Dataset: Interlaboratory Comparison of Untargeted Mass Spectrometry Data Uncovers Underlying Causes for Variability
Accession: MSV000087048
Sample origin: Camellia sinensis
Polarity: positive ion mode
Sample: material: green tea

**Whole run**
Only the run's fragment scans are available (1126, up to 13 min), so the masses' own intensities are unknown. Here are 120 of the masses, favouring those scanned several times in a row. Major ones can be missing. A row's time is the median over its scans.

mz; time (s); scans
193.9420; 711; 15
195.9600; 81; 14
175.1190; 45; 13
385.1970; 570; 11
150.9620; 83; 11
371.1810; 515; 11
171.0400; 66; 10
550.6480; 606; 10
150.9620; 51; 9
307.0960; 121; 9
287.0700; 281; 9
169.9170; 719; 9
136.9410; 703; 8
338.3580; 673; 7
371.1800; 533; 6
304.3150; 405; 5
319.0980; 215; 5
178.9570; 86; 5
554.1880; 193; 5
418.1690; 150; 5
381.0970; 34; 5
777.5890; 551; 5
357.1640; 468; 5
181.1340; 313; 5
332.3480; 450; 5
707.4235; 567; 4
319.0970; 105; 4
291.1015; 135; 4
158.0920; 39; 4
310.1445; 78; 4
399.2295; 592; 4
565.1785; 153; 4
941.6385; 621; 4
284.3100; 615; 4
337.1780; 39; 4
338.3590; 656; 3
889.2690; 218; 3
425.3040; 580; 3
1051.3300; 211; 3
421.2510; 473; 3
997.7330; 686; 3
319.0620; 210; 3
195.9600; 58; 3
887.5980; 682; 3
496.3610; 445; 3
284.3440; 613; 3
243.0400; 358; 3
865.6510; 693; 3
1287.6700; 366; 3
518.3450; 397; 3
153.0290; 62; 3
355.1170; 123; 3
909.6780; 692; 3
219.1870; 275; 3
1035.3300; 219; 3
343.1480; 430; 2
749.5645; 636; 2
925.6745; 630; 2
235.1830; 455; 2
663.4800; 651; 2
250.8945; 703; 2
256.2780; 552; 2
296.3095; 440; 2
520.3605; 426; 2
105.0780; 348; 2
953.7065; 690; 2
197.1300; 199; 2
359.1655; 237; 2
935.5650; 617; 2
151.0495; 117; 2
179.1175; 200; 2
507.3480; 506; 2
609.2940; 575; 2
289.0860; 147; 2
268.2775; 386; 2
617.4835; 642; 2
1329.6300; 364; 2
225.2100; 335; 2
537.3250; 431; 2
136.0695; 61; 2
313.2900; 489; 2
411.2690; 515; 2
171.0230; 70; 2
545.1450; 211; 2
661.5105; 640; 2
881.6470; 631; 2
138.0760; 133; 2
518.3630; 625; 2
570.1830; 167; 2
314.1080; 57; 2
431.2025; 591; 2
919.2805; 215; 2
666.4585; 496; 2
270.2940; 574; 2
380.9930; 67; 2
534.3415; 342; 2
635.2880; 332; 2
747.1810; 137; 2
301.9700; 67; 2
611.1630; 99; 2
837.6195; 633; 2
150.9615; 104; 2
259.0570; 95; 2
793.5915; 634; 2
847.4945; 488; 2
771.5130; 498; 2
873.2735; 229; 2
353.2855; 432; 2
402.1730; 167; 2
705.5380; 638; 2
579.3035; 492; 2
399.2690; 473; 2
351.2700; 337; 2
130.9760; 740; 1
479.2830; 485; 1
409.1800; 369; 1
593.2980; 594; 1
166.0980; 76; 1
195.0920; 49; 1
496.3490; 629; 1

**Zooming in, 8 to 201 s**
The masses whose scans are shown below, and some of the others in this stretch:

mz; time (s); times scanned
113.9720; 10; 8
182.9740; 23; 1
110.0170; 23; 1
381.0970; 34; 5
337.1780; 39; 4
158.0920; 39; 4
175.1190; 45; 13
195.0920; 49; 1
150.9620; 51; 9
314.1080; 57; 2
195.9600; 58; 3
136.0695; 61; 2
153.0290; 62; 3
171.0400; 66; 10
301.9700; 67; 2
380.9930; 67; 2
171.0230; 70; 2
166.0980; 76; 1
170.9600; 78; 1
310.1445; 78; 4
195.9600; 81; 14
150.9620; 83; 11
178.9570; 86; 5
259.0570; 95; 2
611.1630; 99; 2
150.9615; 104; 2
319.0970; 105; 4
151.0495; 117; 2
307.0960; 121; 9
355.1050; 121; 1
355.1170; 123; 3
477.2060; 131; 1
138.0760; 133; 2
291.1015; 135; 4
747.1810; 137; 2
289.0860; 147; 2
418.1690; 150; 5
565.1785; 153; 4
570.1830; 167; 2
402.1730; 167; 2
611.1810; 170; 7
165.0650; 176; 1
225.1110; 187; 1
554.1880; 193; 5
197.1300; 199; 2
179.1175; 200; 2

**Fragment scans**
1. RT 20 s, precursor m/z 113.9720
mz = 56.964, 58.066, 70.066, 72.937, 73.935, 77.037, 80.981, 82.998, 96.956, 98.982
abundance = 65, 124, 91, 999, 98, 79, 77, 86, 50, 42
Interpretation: Reads as inorganic or metal-containing ion. (p = 0.65)

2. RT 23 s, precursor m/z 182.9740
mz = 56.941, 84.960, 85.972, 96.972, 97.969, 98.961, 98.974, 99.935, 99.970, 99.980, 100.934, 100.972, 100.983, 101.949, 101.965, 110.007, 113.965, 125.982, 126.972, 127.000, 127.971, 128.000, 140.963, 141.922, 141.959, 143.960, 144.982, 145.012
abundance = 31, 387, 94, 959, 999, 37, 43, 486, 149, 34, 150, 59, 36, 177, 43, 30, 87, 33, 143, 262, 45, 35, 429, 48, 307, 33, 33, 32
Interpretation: Reads as inorganic or metal-containing ion. (p = 0.80)

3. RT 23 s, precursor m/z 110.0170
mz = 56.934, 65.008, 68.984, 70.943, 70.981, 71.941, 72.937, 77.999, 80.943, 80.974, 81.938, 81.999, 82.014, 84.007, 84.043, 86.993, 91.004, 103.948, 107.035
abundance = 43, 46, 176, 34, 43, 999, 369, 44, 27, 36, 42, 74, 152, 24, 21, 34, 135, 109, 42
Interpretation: Reads as inorganic or metal-containing ion. (p = 0.80)

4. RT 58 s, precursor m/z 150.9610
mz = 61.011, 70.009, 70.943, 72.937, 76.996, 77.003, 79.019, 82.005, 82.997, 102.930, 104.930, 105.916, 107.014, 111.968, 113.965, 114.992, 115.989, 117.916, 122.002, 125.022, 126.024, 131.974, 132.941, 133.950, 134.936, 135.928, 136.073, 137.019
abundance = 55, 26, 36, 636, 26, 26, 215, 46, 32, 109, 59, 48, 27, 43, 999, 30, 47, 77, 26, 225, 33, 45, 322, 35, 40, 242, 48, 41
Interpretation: Reads as inorganic or metal-containing ion. (p = 0.80)

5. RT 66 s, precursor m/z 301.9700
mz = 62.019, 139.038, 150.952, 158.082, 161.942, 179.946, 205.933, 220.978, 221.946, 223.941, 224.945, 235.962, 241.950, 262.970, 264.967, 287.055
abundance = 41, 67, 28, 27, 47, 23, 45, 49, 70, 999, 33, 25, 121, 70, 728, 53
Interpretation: Reads as inorganic or metal-containing ion. (p = 0.80)

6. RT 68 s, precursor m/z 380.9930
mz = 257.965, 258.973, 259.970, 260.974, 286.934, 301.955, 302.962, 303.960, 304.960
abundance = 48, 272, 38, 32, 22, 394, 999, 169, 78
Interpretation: Reads as inorganic or metal-containing ion. (p = 0.80)

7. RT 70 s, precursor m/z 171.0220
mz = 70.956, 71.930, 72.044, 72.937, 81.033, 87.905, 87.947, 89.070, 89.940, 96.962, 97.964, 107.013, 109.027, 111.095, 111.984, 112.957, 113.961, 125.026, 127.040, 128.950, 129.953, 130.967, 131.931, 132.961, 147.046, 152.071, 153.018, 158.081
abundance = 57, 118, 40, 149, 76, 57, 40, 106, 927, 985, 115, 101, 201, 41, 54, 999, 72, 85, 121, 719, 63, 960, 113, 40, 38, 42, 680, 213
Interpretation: Reads as inorganic or metal-containing ion. (p = 0.80)

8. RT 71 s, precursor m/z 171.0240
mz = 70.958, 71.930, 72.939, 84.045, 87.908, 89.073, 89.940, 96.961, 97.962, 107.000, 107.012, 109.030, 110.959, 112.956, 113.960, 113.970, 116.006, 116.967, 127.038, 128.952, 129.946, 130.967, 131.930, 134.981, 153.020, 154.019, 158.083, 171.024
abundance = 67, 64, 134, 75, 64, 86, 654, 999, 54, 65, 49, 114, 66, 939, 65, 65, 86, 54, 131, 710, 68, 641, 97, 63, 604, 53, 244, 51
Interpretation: Reads as inorganic or metal-containing ion. (p = 0.80)

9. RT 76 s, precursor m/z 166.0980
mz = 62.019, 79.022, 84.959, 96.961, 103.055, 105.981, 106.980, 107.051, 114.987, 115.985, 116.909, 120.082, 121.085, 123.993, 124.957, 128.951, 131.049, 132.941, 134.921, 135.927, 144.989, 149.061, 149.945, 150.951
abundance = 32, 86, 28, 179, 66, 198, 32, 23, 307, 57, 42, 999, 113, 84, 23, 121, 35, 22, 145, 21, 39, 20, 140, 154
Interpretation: Best ion formula, uncertain: C8H12N3O+. A better scan would help confirm this. Much of the strong signal is not assigned to this ion.

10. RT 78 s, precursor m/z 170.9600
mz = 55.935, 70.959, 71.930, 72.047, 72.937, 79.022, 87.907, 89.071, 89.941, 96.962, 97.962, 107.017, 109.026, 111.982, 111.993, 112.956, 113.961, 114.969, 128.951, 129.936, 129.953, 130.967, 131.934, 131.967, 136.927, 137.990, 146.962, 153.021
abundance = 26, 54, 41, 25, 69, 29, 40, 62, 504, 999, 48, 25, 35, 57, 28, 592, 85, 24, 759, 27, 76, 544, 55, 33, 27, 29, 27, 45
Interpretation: Reads as inorganic or metal-containing ion. (p = 0.80)

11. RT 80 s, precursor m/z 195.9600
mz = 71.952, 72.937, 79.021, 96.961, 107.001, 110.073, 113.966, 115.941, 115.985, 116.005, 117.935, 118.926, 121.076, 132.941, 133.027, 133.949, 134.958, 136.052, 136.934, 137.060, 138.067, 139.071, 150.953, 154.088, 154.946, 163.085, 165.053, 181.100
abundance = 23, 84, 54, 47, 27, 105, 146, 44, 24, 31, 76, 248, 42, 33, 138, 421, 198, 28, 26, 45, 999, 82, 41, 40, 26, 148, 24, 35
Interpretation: Reads as inorganic or metal-containing ion. (p = 0.80)

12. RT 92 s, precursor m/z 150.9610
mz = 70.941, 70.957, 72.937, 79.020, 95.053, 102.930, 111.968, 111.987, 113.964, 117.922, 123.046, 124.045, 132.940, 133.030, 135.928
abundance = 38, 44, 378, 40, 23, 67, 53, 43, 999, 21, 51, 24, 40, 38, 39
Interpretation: Reads as inorganic or metal-containing ion. (p = 0.80)

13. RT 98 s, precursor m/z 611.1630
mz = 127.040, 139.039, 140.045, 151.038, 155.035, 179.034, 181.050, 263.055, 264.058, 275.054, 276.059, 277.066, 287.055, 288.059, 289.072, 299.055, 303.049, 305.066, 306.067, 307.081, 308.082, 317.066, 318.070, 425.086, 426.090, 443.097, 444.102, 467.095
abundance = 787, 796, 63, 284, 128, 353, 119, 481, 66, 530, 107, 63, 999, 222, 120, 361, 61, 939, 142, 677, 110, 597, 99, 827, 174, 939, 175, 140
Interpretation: Best ion formula, uncertain: C27H31O16+. A better scan would help confirm this. (p = 0.89).
Annotated peaks: 127.040 C6H7O3+ | 139.039 C7H7O3+ | 151.038 C8H7O3+ | 155.035 C7H7O4+ | 179.034 C9H7O4+ | 181.050 C9H9O4+ | 263.055 C13H11O6+ | 275.054 C14H11O6+ | 287.055 C15H11O6+ | 289.072 C15H13O6+ | 299.055 C16H11O6+ | 303.049 C15H11O7+ | 305.066 C15H13O7+ | 307.081 C15H15O7+ | 317.066 C16H13O7+ | 443.097 C22H19O10+ | 467.095 C24H19O10+

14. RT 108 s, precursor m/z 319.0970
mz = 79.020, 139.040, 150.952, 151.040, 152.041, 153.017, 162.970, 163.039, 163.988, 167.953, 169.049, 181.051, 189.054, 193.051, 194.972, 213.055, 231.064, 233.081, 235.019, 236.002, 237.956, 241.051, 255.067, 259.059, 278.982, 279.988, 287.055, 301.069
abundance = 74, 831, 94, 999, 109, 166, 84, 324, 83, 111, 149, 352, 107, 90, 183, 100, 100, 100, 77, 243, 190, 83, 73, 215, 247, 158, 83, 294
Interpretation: Likely calcium adduct ion: CaC17H20O2Na+. (p = 0.55)

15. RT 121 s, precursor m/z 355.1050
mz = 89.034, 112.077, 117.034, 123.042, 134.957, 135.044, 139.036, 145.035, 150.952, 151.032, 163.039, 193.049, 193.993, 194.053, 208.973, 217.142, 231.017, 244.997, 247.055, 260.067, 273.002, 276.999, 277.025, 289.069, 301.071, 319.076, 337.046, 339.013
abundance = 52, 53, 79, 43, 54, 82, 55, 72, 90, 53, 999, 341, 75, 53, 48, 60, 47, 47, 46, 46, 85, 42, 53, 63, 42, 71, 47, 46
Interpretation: Tentatively Chlorogenic Acid, O=C(C=Cc1ccc(O)c(O)c1)OC1CC(O)(C(=O)O)CC(O)C1O or a related isomer (C16H18O9, [M+H]+). (p = 0.55).
Chance of each structure for C16H18O9 [M+H]+: Chlorogenic Acid, O=C(C=Cc1ccc(O)c(O)c1)OC1CC(O)(C(=O)O)CC(O)C1O 0.10 | Cryptochlorogenic acid, O=C(C=Cc1ccc(O)c(O)c1)OC1C(O)CC(O)(C(=O)O)CC1O 0.08 | other 0.82
Annotated peaks: 117.034 C8H5O+ | 135.044 C8H7O2+ | 163.039 C9H7O3+ | 193.049 C10H9O4+ | 289.069 C15H13O6+ | 301.071 C16H13O6+ loss of 3 H2O

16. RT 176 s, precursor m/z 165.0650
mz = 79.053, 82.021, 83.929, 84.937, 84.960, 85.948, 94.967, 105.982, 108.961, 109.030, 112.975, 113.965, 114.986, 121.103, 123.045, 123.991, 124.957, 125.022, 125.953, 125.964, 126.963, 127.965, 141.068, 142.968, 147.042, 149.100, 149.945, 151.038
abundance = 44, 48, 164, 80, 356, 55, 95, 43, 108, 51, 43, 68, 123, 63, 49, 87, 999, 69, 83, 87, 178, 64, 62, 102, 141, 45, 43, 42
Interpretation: Reads as inorganic or metal-containing ion. (p = 0.80)

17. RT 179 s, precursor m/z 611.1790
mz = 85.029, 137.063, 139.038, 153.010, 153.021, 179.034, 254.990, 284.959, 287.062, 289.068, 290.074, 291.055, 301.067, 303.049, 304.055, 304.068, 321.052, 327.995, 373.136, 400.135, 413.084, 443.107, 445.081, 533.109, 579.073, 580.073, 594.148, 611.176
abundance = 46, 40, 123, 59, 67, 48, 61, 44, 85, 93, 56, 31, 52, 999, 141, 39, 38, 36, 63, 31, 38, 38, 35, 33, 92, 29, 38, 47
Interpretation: Best ion formula, uncertain: C31H31O13+. (p = 0.58).
Chance of each structure for C31H30O13 [M+H]+: Cc1ccc(CCC(=O)OCC2OC(Oc3c(-c4ccc(O)c(O)c4)oc4cc(O)cc(O)c4c3=O)C(O)C(O)C2O)cc1 0.20 | O=C(CCCc1ccccc1)OCC1OC(Oc2c(-c3ccc(O)c(O)c3)oc3cc(O)cc(O)c3c2=O)C(O)C(O)C1O 0.04 | other 0.76
Annotated peaks: 85.029 C4H5O2+ | 139.038 C7H7O3+ | 179.034 C9H7O4+ | 287.062 C8H15O11+ | 289.068 C15H13O6+ | 303.049 C15H11O7+ | 611.176 C31H31O13+ (precursor)

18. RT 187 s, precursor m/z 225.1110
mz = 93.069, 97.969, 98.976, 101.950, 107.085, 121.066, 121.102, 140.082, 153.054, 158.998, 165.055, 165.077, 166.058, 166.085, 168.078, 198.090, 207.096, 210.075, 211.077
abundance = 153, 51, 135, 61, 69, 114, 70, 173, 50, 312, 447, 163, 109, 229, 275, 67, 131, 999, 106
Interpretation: Best ion formula, uncertain: C12H17O4+. A better scan would help confirm this.

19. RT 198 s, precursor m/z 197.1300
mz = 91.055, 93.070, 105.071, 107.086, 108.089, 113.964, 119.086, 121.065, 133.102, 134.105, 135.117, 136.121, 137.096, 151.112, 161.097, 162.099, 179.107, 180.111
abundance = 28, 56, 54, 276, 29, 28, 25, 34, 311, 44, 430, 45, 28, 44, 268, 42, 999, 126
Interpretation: Best ion formula, uncertain: C10H17N2O2+.

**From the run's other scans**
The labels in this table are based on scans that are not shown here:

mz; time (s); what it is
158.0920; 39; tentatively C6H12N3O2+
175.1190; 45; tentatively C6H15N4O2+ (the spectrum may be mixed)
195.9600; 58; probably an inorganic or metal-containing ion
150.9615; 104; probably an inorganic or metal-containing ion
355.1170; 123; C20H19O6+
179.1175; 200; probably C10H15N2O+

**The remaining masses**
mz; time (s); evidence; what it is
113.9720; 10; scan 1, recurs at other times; probably an inorganic or metal-containing ion (perhaps background, or a peak's tail)
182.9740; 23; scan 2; probably an inorganic or metal-containing ion
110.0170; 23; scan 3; probably an inorganic or metal-containing ion
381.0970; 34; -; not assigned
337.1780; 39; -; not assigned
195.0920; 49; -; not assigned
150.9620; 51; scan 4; probably an inorganic or metal-containing ion
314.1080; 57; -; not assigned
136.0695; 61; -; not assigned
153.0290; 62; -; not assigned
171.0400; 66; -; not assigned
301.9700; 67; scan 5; probably an inorganic or metal-containing ion
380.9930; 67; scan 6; probably an inorganic or metal-containing ion
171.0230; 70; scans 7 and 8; probably an inorganic or metal-containing ion
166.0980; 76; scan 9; tentatively C8H12N3O+ (the spectrum may be mixed)
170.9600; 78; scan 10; probably an inorganic or metal-containing ion
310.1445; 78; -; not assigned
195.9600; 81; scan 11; probably an inorganic or metal-containing ion
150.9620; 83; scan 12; probably an inorganic or metal-containing ion
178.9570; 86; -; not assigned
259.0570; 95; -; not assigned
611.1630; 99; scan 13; tentatively C27H31O16+
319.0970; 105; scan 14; probably a calcium adduct ion
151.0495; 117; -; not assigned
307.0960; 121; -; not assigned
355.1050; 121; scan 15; tentatively Chlorogenic Acid or an isomer, C16H18O9 [M+H]+
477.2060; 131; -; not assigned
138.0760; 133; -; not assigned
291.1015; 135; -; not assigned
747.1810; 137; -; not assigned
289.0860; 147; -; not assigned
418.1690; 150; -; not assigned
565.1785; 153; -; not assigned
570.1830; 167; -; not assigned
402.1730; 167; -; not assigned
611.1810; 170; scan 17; tentatively C31H31O13+
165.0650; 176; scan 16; probably an inorganic or metal-containing ion
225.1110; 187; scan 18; tentatively C12H17O4+
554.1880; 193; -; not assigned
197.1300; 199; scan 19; tentatively C10H17N2O2+